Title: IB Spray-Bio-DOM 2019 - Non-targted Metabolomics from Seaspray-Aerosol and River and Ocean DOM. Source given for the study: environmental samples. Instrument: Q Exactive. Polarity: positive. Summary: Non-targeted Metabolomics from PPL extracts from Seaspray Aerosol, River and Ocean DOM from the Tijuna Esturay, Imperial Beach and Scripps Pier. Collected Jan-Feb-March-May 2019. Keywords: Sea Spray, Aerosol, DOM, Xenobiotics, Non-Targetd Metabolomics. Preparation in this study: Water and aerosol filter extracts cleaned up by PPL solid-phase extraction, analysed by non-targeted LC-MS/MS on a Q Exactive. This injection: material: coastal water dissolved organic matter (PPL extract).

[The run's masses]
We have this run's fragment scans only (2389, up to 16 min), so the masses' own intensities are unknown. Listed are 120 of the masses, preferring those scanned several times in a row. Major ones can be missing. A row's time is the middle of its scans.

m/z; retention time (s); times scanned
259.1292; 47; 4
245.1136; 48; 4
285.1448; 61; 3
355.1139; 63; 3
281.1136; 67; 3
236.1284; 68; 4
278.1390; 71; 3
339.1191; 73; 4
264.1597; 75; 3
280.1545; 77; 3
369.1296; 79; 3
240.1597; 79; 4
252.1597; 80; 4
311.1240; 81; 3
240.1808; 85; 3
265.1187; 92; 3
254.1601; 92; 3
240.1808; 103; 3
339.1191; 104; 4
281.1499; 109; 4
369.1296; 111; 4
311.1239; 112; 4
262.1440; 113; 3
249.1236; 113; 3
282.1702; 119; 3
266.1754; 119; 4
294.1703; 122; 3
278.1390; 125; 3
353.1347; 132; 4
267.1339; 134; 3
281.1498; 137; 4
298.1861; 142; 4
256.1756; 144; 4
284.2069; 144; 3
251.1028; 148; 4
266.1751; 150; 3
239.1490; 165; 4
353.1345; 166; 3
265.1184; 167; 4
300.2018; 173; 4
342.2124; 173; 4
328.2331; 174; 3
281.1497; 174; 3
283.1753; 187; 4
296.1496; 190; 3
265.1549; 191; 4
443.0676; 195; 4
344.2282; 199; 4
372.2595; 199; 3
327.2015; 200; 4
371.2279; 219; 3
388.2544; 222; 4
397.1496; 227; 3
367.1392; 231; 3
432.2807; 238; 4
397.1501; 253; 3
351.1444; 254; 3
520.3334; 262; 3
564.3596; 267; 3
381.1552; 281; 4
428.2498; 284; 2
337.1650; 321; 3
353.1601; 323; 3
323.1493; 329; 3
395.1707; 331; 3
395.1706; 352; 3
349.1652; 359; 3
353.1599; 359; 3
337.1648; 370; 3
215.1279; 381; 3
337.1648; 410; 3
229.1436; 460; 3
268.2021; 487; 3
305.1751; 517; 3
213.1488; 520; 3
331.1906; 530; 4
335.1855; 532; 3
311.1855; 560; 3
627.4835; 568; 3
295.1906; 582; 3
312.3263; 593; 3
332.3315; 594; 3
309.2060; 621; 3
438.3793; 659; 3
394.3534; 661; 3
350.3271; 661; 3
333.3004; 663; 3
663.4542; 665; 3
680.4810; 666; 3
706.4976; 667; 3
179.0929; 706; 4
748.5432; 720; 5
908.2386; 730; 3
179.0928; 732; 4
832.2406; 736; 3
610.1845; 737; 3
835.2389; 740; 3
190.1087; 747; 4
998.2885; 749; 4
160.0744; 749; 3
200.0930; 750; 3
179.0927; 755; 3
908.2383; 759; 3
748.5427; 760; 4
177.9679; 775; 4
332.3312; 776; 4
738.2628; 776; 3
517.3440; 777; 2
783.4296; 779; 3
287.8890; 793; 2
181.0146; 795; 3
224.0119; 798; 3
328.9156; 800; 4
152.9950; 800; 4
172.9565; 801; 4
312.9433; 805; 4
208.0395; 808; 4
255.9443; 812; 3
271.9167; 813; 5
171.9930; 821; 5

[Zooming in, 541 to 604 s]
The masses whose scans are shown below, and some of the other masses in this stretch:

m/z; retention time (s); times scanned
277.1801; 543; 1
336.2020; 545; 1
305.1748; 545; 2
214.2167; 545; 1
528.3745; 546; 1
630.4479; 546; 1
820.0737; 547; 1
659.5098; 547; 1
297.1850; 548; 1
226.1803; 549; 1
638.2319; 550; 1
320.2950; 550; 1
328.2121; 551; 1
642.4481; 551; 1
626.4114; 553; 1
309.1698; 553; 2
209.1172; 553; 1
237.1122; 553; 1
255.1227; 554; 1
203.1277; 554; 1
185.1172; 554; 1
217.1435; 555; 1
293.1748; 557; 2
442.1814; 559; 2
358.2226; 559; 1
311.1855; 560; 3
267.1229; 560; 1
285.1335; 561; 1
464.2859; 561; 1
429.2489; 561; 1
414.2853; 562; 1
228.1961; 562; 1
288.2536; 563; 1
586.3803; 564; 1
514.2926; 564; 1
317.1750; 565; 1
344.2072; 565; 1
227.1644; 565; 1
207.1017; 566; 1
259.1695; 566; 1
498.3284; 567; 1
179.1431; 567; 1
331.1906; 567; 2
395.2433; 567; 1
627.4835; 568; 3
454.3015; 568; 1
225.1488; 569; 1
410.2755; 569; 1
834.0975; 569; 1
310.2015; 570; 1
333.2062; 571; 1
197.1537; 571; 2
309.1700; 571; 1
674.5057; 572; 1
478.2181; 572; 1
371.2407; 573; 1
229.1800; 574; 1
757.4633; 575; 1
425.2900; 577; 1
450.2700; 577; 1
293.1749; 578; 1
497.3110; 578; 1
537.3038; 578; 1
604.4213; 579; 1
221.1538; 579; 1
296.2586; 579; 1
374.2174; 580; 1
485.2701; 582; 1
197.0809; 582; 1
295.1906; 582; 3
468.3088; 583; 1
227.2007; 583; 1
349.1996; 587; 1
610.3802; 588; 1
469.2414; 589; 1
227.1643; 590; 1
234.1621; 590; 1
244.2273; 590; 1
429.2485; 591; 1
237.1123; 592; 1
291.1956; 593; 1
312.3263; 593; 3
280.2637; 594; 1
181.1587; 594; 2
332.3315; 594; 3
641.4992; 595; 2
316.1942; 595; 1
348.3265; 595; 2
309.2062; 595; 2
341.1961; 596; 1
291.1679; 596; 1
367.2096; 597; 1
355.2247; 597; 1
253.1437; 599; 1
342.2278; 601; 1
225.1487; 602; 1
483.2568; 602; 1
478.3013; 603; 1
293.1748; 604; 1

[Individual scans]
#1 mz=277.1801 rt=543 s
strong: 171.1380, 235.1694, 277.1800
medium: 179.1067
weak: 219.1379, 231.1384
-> Composition C17H25O3+; not identified further.
Fragment ions: 277.1800: precursor; 235.1694: C15H23O2+ (C2H2O lost); 179.1067: C11H15O2+ (C6H10O lost); 171.1380: C10H19O2+

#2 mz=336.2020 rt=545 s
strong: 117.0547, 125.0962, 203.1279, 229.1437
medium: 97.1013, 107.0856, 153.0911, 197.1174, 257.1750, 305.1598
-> Likely formula C15H26O7 ([M+NH4]+, ion C15H30NO7+).
Fragment ions: 305.1598: C14H25O7+ (CH5N lost); 257.1750: C14H25O4+ (CH5NO3 lost); 229.1437: C12H21O4+; 203.1279: C10H19O4+; 153.0911: C9H13O2+; 125.0962: C8H13O+; 117.0547: C5H9O3+; 107.0856: C8H11+; 97.1013: C7H13+

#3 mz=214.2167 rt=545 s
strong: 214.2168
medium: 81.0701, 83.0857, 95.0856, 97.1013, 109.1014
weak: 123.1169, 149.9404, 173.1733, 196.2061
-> Likely formula C13H27NO ([M+H]+, ion C13H28NO+).
Possible structures for C13H27NO [M+H]+ (probability): 23% 2-aminotridec-4-en-1-ol, CCCCCCCCC=CCC(N)CO; 13% 13-aminotridecan-2-one, CC(=O)CCCCCCCCCCCN; 8% 11-(oxiran-2-yl)undecan-1-amine, NCCCCCCCCCCCC1CO1; 56% not listed
Fragment ions: 214.2168: precursor; 196.2061: C13H26N+ (H2O lost); 109.1014: C8H13+; 97.1013: C7H13+; 95.0856: C7H11+; 83.0857: C6H11+; 81.0701: C6H9+

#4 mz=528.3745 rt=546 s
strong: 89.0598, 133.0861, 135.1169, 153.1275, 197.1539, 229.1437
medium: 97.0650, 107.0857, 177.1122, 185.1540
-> Likely formula C25H50O10 ([M+NH4]+, ion C25H54NO10+). Class: Fatty Acyls.
Possible structures for C25H50O10 [M+NH4]+ (probability): 12% COC(=O)CCCCCCCCCOCCOCCOCCOCCOCCOCCOCCO (in silico); 88% not listed
Fragment ions: 229.1437: C12H21O4+; 197.1539: C12H21O2+; 185.1540: C11H21O2+; 177.1122: C8H17O4+; 153.1275: C10H17O+; 135.1169: C10H15+; 133.0861: C6H13O3+; 107.0857: C8H11+; 97.0650: C6H9O+; 89.0598: C4H9O2+

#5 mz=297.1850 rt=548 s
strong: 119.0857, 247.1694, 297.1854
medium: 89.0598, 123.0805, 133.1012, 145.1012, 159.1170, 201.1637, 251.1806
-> Composition C20H25O2+; not identified further.
Fragment ions: 297.1854: precursor; 251.1806: C19H23+ (CH2O2 lost); 247.1694: C16H23O2+ (C4H2 lost); 201.1637: C15H21+ (C5H4O2 lost); 159.1170: C12H15+; 145.1012: C11H13+; 133.1012: C10H13+; 123.0805: C8H11O+; 119.0857: C9H11+

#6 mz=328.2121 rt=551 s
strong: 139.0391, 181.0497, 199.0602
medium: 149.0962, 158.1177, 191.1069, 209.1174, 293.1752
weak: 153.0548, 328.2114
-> Likely formula C17H26O5 ([M+NH4]+, ion C17H30NO5+).
Fragment ions: 328.2114: precursor; 293.1752: C17H25O4+ (H2O + NH3 lost); 209.1174: C12H17O3+; 199.0602: C9H11O5+; 158.1177: C8H16NO2+; 149.0962: C10H13O+; 139.0391: C7H7O3+

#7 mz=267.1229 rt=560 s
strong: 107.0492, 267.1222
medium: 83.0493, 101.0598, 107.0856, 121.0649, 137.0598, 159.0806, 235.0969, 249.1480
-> Composition C14H19O5+; not identified further.
Fragment ions: 267.1222: precursor; 235.0969: C13H15O4+ (CH4O lost); 159.0806: C11H11O+; 137.0598: C8H9O2+; 121.0649: C8H9O+; 107.0856: C8H11+; 107.0492: C7H7O+; 101.0598: C5H9O2+; 83.0493: C5H7O+

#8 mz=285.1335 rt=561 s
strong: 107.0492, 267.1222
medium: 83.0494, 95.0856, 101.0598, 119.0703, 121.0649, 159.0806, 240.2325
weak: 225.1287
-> Composition C14H21O6+; not identified further.
Fragment ions: 267.1222: C14H19O5+ (H2O lost); 159.0806: C11H11O+; 121.0649: C8H9O+; 119.0703: C5H11O3+; 107.0492: C7H7O+; 101.0598: C5H9O2+; 95.0856: C7H11+; 83.0494: C5H7O+

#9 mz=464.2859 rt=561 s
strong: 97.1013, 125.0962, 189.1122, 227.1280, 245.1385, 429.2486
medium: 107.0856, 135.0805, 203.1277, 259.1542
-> Likely formula C22H38O9 ([M+NH4]+, ion C22H42NO9+).
Possible structures for C22H38O9 [M+NH4]+ (probability): 5% COC(=O)CCCCCCCC(=O)OCC(O)COC(=O)CCCCCCCC(=O)O (in silico); 4% COC(=O)CCCCCCCC(=O)OC(CO)COC(=O)CCCCCCCC(=O)O (in silico); 4% COC(=O)CCCCCCCC(=O)OCC(CO)OC(=O)CCCCCCCC(=O)O (in silico); 87% not listed
Fragment ions: 429.2486: C22H37O8+ (H2O + NH3 lost); 259.1542: C13H23O5+; 245.1385: C12H21O5+; 227.1280: C12H19O4+; 203.1277: C10H19O4+; 189.1122: C9H17O4+; 135.0805: C9H11O+; 125.0962: C8H13O+; 107.0856: C8H11+; 97.1013: C7H13+

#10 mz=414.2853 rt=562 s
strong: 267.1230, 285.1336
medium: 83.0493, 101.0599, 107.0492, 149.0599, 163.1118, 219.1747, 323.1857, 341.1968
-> Composition C22H40NO6+; not identified further.
Fragment ions: 341.1968: C18H29O6+ (C4H11N lost); 285.1336: C14H21O6+; 219.1747: C15H23O+; 163.1118: C11H15O+; 149.0599: C9H9O2+; 107.0492: C7H7O+; 101.0599: C5H9O2+; 83.0493: C5H7O+

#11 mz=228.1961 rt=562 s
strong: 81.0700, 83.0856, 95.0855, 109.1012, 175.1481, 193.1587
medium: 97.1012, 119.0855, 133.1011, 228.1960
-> Composition C13H26NO2+; not identified further. Class: Fatty Acyls.
Fragment ions: 228.1960: precursor; 193.1587: C13H21O+ (H2O + NH3 lost); 175.1481: C13H19+ (2 H2O + NH3 lost); 133.1011: C10H13+; 119.0855: C9H11+; 109.1012: C8H13+; 97.1012: C7H13+; 95.0855: C7H11+; 83.0856: C6H11+; 81.0700: C6H9+

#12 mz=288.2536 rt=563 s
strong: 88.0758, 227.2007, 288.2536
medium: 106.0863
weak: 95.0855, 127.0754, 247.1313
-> [M+H]+ of Lauryl diethanolamide (C16H33NO3); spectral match. CCCCCCCCCCCC(=O)N(CCO)CCO The spectrum does not place double bonds or branches. Class: Lipids and lipid-like molecules > Fatty Acyls.
Fragment ions: 288.2536: precursor; 227.2007: C14H27O2+ (C2H7NO lost); 106.0863: C4H12NO2+; 95.0855: C7H11+; 88.0758: C4H10NO+

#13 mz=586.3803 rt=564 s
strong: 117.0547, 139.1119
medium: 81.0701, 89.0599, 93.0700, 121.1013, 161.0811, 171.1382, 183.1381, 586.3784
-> Likely formula C27H52O12 ([M+NH4]+, ion C27H56NO12+).
Fragment ions: 586.3784: precursor; 183.1381: C11H19O2+; 171.1382: C10H19O2+; 161.0811: C7H13O4+; 139.1119: C9H15O+; 121.1013: C9H13+; 117.0547: C5H9O3+; 93.0700: C7H9+; 89.0599: C4H9O2+; 81.0701: C6H9+

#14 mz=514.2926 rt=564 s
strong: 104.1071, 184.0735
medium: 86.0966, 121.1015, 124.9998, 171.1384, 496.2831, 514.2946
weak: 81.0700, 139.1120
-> Level 3: LPC 18:5 | C26H44NO7P | [M+H]+.
Fragment ions: 514.2946: precursor; 496.2831: C26H43NO6P+ (H2O lost); 184.0735: C5H15NO4P+; 171.1384: C10H19O2+; 139.1120: C9H15O+; 124.9998: C2H6O4P+; 121.1015: C9H13+; 104.1071: C5H14NO+; 86.0966: C5H12N+; 81.0700: C6H9+

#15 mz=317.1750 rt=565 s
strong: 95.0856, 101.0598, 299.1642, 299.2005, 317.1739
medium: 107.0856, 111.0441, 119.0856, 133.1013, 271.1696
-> Composition C19H25O4+; not identified further. May be an in-source fragment.
Fragment ions: 317.1739: precursor; 299.1642: C19H23O3+ (H2O lost); 271.1696: C18H23O2+ (CH2O2 lost); 133.1013: C10H13+; 119.0856: C9H11+; 111.0441: C6H7O2+; 107.0856: C8H11+; 101.0598: C5H9O2+; 95.0856: C7H11+

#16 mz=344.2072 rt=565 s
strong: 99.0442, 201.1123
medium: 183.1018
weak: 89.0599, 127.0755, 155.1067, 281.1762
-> Composition C17H30NO6+; not identified further.
Fragment ions: 201.1123: C10H17O4+; 183.1018: C10H15O3+; 155.1067: C9H15O2+; 127.0755: C7H11O2+; 99.0442: C5H7O2+

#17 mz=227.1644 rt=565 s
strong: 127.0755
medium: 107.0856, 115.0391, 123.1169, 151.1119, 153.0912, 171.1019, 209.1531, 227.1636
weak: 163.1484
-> Composition C13H23O3+; not identified further.
Fragment ions: 227.1636: precursor; 209.1531: C13H21O2+ (H2O lost); 171.1019: C9H15O3+ (C4H8 lost); 163.1484: C12H19+ (CH2O2 + H2O lost); 153.0912: C9H13O2+ (C4H10O lost); 151.1119: C10H15O+ (C3H8O2 lost); 127.0755: C7H11O2+; 123.1169: C9H15+; 115.0391: C5H7O3+; 107.0856: C8H11+

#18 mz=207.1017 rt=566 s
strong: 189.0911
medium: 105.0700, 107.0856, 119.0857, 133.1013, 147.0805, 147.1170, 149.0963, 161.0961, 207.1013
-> Composition C12H15O3+; not identified further.
Fragment ions: 207.1013: precursor; 189.0911: C12H13O2+ (H2O lost); 161.0961: C11H13O+ (CH2O2 lost); 149.0963: C10H13O+ (C2H2O2 lost); 147.0805: C10H11O+ (C2H4O2 lost); 133.1013: C10H13+ (C2H2O3 lost); 119.0857: C9H11+ (C3H4O3 lost); 107.0856: C8H11+; 105.0700: C8H9+

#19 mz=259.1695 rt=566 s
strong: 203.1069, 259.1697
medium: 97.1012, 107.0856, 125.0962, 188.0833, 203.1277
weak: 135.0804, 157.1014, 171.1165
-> Composition C17H23O2+; not identified further.
Fragment ions: 259.1697: precursor; 203.1069: C13H15O2+ (C4H8 lost); 188.0833: C12H12O2+•; 171.1165: C13H15+ (C4H8O2 lost); 157.1014: C12H13+; 135.0804: C9H11O+; 125.0962: C8H13O+; 107.0856: C8H11+; 97.1012: C7H13+

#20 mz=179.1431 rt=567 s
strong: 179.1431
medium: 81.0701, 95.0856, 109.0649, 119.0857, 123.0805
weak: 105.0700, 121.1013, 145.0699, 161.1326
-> Composition C12H19O+; not identified further.
Fragment ions: 179.1431: precursor; 161.1326: C12H17+ (H2O lost); 123.0805: C8H11O+ (C4H8 lost); 121.1013: C9H13+ (C3H6O lost); 119.0857: C9H11+ (C3H8O lost); 109.0649: C7H9O+ (C5H10 lost); 105.0700: C8H9+ (C4H10O lost); 95.0856: C7H11+ (C5H8O lost); 81.0701: C6H9+ (C6H10O lost)

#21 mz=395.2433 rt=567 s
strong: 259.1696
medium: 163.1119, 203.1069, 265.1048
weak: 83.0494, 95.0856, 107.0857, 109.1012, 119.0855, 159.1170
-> Likely formula C22H34O6 ([M+H]+, ion C22H35O6+).
Fragment ions: 259.1696: C17H23O2+; 203.1069: C13H15O2+; 163.1119: C11H15O+

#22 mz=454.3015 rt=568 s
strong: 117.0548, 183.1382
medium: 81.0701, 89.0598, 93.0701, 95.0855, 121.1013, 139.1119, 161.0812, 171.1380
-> Likely formula C21H40O9 ([M+NH4]+, ion C21H44NO9+).
Possible structures for C21H40O9 [M+NH4]+ (probability): 15% COC(=O)CCCCCCCCOCCOCCOCCOCCOCC(=O)OC (in silico); 85% not listed
Fragment ions: 183.1382: C11H19O2+; 171.1380: C10H19O2+; 161.0812: C7H13O4+; 139.1119: C9H15O+; 121.1013: C9H13+; 117.0548: C5H9O3+; 95.0855: C7H11+; 93.0701: C7H9+; 89.0598: C4H9O2+; 81.0701: C6H9+

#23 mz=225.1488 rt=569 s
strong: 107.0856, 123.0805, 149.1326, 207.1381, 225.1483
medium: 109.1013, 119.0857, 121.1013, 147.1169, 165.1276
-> Level 3: related to the [M+H-H2O]+ ion of 5-(6-Methyl-6-hydroxyheptyl)furan-2(5H)-one, CC(C)(O)CCCCCC1C=CC(=O)O1, with +CH2O (+30.0106 Da). That gives C13H21O3+. The link is tentative.
Fragment ions: 225.1483: precursor; 207.1381: C13H19O2+ (H2O lost); 165.1276: C11H17O+ (C2H4O2 lost); 149.1326: C11H17+ (C2H4O3 lost); 147.1169: C11H15+ (C2H6O3 lost); 123.0805: C8H11O+; 121.1013: C9H13+; 119.0857: C9H11+; 109.1013: C8H13+; 107.0856: C8H11+

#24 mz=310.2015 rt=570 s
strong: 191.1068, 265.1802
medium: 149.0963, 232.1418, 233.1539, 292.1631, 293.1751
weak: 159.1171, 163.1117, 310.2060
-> Composition C17H28NO4+; not identified further.
Fragment ions: 293.1751: C17H25O4+ (NH3 lost); 265.1802: C16H25O3+ (CH3NO lost); 233.1539: C15H21O2+ (C2H7NO2 lost); 191.1068: C12H15O2+; 159.1171: C12H15+; 149.0963: C10H13O+

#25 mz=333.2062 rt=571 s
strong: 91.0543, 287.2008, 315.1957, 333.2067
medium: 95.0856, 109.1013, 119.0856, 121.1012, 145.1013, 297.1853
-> Composition C20H29O4+; not identified further.
Fragment ions: 333.2067: precursor; 315.1957: C20H27O3+ (H2O lost); 297.1853: C20H25O2+ (2 H2O lost); 287.2008: C19H27O2+ (CH2O2 lost); 145.1013: C11H13+; 121.1012: C9H13+; 119.0856: C9H11+; 109.1013: C8H13+; 95.0856: C7H11+; 91.0543: C7H7+

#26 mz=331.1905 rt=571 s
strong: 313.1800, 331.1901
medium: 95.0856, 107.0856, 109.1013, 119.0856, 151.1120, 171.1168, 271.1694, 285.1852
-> Level 3: related to the [M+H]+ ion of 3,8,12,16-tetramethyl-7,18-dioxatricyclo[13.3.0.06,8]octadeca-2,11,15-trien-17-one, CC1=CCCC2(C)OC2CCC(C)=CC2OC(=O)C(C)=C2CC1, with +O -H2 (+13.9793 Da). So [M+H]+ of C20H26O4. The formula is firmer than the structure.
Fragment ions: 331.1901: precursor; 313.1800: C20H25O3+ (H2O lost); 285.1852: C19H25O2+ (CH2O2 lost); 271.1694: C18H23O2+ (C2H4O2 lost); 171.1168: C13H15+; 151.1120: C10H15O+; 119.0856: C9H11+; 109.1013: C8H13+; 107.0856: C8H11+; 95.0856: C7H11+

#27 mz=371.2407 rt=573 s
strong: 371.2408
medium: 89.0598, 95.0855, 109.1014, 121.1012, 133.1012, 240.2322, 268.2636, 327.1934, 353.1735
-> Ion formula probably C18H36NaO6+. This ion alone may not settle the call.
Fragment ions: 371.2408: precursor; 133.1012: C10H13+; 121.1012: C9H13+; 109.1014: C8H13+; 95.0855: C7H11+; 89.0598: C4H9O2+

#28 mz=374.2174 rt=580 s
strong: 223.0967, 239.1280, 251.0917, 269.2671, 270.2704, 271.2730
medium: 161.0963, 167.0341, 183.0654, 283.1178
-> Likely formula C18H28O7 ([M+NH4]+, ion C18H32NO7+). Some main peaks are unassigned, so the spectrum may be mixed.

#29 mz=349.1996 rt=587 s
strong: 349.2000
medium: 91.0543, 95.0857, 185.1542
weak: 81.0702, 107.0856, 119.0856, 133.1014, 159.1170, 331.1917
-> Ion formula probably C18H30NaO5+. This ion alone may not settle the call.
Fragment ions: 349.2000: precursor; 185.1542: C11H21O2+; 159.1170: C12H15+; 133.1014: C10H13+; 119.0856: C9H11+; 107.0856: C8H11+; 95.0857: C7H11+; 91.0543: C7H7+; 81.0702: C6H9+

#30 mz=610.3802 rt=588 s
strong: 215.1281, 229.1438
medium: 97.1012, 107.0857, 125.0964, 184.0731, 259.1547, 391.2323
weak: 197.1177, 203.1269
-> Ion formula probably C29H56NO12+.
Fragment ions: 391.2323: C19H35O8+; 259.1547: C13H23O5+; 229.1438: C12H21O4+; 215.1281: C11H19O4+; 197.1177: C11H17O3+; 125.0964: C8H13O+; 107.0857: C8H11+; 97.1012: C7H13+

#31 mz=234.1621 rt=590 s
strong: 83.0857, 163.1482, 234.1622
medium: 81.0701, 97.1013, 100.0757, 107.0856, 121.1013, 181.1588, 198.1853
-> Ion formula probably C12H25ClNO+.
Fragment ions: 234.1622: precursor; 198.1853: C12H24NO+ (HCl lost); 121.1013: C9H13+; 107.0856: C8H11+; 100.0757: C5H10NO+; 97.1013: C7H13+; 83.0857: C6H11+; 81.0701: C6H9+

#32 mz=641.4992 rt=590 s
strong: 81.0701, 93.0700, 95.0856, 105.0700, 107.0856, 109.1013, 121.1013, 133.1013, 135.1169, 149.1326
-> Likely formula C37H68O8 ([M+H]+, ion C37H69O8+).
Fragment ions: 149.1326: C11H17+; 135.1169: C10H15+; 133.1013: C10H13+; 121.1013: C9H13+; 109.1013: C8H13+; 107.0856: C8H11+; 105.0700: C8H9+; 95.0856: C7H11+; 93.0700: C7H9+; 81.0701: C6H9+

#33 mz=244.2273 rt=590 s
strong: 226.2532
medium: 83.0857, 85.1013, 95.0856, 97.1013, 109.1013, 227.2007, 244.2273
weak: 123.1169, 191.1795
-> Composition C14H30NO2+; not identified further. Some main peaks are unassigned, so the spectrum may be mixed.

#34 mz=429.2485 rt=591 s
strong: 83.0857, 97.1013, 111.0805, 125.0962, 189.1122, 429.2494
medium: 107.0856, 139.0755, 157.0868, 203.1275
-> Ion formula probably C22H37O8+.
Fragment ions: 429.2494: precursor; 203.1275: C10H19O4+; 189.1122: C9H17O4+; 157.0868: C8H13O3+; 139.0755: C8H11O2+; 125.0962: C8H13O+; 111.0805: C7H11O+; 107.0856: C8H11+; 97.1013: C7H13+; 83.0857: C6H11+

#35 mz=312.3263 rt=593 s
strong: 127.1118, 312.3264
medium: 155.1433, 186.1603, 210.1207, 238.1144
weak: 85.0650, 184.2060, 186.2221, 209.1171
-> Composition C20H42NO+; not identified further. This scan alone may not settle the call.
Fragment ions: 312.3264: precursor; 186.2221: C12H28N+; 184.2060: C12H26N+; 155.1433: C10H19O+; 127.1118: C8H15O+; 85.0650: C5H9O+

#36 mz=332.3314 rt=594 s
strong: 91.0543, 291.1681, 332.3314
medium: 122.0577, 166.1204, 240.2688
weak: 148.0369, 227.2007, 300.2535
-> Composition C23H42N+; not identified further. Class: Benzene and substituted derivatives.
Fragment ions: 332.3314: precursor; 240.2688: C16H34N+ (C7H8 lost); 91.0543: C7H7+

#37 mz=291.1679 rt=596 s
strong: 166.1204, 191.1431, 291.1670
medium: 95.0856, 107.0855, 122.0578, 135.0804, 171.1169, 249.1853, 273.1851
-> Low-mass fragments fit 135.0804 C9H11O+, 107.0855 C8H11+, 95.0856 C7H11+.

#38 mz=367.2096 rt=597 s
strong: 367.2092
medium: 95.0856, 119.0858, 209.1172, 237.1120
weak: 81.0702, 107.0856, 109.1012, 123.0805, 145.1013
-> Likely formula C18H32O6 ([M+Na]+, ion C18H32NaO6+). Class: Fatty Acyls. This ion alone may not settle the call.
Fragment ions: 367.2092: precursor; 209.1172: C12H17O3+; 145.1013: C11H13+; 123.0805: C8H11O+; 119.0858: C9H11+; 109.1012: C8H13+; 107.0856: C8H11+; 95.0856: C7H11+; 81.0702: C6H9+

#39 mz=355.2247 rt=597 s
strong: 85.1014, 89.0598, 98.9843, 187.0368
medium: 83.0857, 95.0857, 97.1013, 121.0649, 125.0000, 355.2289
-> Tentatively 2-(2-dodecoxyethoxy)ethyl dihydrogen phosphate, CCCCCCCCCCCCOCCOCCOP(=O)(O)O or a related isomer (C16H35O6P, [M+H]+). Class: Organic phosphoric acids and derivatives.
Possible structures for C16H35O6P [M+H]+ (probability): 27% 2-(2-dodecoxyethoxy)ethyl dihydrogen phosphate, CCCCCCCCCCCCOCCOCCOP(=O)(O)O; 73% not listed
Fragment ions: 355.2289: precursor; 187.0368: C4H12O6P+; 125.0000: C2H6O4P+; 121.0649: C8H9O+; 98.9843: H4O4P+; 97.1013: C7H13+; 95.0857: C7H11+; 89.0598: C4H9O2+; 85.1014: C6H13+; 83.0857: C6H11+

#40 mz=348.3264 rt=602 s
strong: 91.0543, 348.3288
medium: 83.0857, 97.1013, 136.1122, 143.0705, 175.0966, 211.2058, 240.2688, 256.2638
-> Low-mass fragments fit 143.0705 C7H11O3+, 136.1122 C9H14N+, 97.1013 C7H13+, 91.0543 C7H7+, 83.0857 C6H11+. Often a marker: 91.0543 (benzyl or tropylium); isomers are possible.

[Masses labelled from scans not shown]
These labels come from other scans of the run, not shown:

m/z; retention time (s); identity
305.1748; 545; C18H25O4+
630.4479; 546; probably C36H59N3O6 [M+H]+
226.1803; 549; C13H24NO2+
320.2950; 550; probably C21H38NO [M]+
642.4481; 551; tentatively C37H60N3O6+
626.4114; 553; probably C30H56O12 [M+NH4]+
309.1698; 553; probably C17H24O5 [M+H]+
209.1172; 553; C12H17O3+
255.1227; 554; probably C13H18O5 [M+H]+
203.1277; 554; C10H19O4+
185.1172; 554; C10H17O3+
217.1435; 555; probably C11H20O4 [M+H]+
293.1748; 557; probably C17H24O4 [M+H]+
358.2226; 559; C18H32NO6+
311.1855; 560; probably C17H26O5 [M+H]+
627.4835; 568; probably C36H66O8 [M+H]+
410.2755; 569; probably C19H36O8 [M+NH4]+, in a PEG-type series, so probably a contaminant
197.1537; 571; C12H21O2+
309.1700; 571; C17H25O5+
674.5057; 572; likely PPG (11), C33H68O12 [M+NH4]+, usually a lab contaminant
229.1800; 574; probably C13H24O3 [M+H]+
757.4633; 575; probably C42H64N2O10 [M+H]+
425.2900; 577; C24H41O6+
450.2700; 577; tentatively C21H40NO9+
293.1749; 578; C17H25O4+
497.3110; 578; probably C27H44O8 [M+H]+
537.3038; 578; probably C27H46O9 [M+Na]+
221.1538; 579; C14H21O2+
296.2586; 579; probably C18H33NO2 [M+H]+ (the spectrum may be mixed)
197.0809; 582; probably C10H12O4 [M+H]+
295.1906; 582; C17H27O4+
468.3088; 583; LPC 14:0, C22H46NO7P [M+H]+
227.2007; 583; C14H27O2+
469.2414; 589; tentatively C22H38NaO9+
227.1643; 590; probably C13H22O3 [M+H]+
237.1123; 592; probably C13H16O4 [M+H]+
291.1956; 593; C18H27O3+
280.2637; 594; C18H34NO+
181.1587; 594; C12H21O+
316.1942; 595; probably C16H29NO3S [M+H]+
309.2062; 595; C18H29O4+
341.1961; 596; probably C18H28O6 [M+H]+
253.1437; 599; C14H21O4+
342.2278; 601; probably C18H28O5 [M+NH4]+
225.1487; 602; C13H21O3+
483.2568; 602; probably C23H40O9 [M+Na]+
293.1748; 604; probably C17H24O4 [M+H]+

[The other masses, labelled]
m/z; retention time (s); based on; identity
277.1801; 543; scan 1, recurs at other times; C17H25O3+ (perhaps background, or a peak's tail)
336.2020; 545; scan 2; probably C15H26O7 [M+NH4]+
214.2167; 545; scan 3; probably C13H27NO [M+H]+
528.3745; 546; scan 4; probably C25H50O10 [M+NH4]+
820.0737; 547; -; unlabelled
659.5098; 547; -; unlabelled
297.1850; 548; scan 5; C20H25O2+
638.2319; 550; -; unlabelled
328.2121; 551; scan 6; probably C17H26O5 [M+NH4]+
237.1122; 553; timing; probably [M+H-H2O]+ of the molecule that gives 255.1227 (C13H18O5)
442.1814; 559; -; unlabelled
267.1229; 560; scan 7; C14H19O5+
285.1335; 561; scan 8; C14H21O6+
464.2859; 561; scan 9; probably C22H38O9 [M+NH4]+
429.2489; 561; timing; probably [M+H-H2O]+ of the molecule that gives 464.2859 (C22H38O9)
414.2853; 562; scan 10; C22H40NO6+
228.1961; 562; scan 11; C13H26NO2+
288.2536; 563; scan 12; putatively Lauryl diethanolamide or an isomer, C16H33NO3 [M+H]+, usually a lab contaminant
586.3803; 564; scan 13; probably C27H52O12 [M+NH4]+, in a PEG-type series, so probably a contaminant
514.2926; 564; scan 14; LPC 18:5, C26H44NO7P [M+H]+
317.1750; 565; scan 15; C19H25O4+
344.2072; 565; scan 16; C17H30NO6+
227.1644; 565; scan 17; C13H23O3+
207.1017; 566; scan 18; C12H15O3+
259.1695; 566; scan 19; C17H23O2+
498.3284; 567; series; probably an ethoxylated polymer, in a series 44.026 Da apart in neutral mass
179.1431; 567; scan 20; C12H19O+
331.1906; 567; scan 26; probably C20H26O4 [M+H]+
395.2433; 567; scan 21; probably C22H34O6 [M+H]+
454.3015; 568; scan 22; probably C21H40O9 [M+NH4]+, in a PEG-type series, so probably a contaminant
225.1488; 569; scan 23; C13H21O3+
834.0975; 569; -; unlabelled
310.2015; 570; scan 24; C17H28NO4+
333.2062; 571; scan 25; C20H29O4+
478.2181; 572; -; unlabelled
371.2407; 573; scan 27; tentatively C18H36NaO6+
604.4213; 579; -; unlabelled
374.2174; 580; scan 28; probably C18H28O7 [M+NH4]+ (the spectrum may be mixed)
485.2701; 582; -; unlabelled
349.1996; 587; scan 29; tentatively C18H30NaO5+
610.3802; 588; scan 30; tentatively C29H56NO12+
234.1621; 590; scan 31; tentatively C12H25ClNO+
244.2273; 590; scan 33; probably C14H30NO2+ (the spectrum may be mixed)
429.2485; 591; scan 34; tentatively C22H37O8+
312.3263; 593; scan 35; probably C20H42NO+
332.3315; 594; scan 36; C23H42N+
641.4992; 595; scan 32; probably C37H68O8 [M+H]+
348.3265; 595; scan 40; unlabelled
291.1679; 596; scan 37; unlabelled
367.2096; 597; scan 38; probably C18H32O6 [M+Na]+
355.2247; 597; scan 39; tentatively 2-(2-dodecoxyethoxy)ethyl dihydrogen phosphate or an isomer, C16H35O6P [M+H]+, usually a lab contaminant
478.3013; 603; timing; probably [M+NH4]+ of the molecule that gives 483.2568 (C23H40O9)

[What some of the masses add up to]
- At 554 s, 2 masses probably come from one molecule, C13H18O5: 255.1227 [M+H]+ and 237.1122 [M+H-H2O]+.
- At 561 s, 2 masses probably come from one molecule, C22H38O9: 464.2859 [M+NH4]+ and 429.2489 [M+H-H2O]+.
- At 602 s, 2 masses probably come from one molecule, C23H40O9: 483.2568 [M+Na]+ and 478.3013 [M+NH4]+.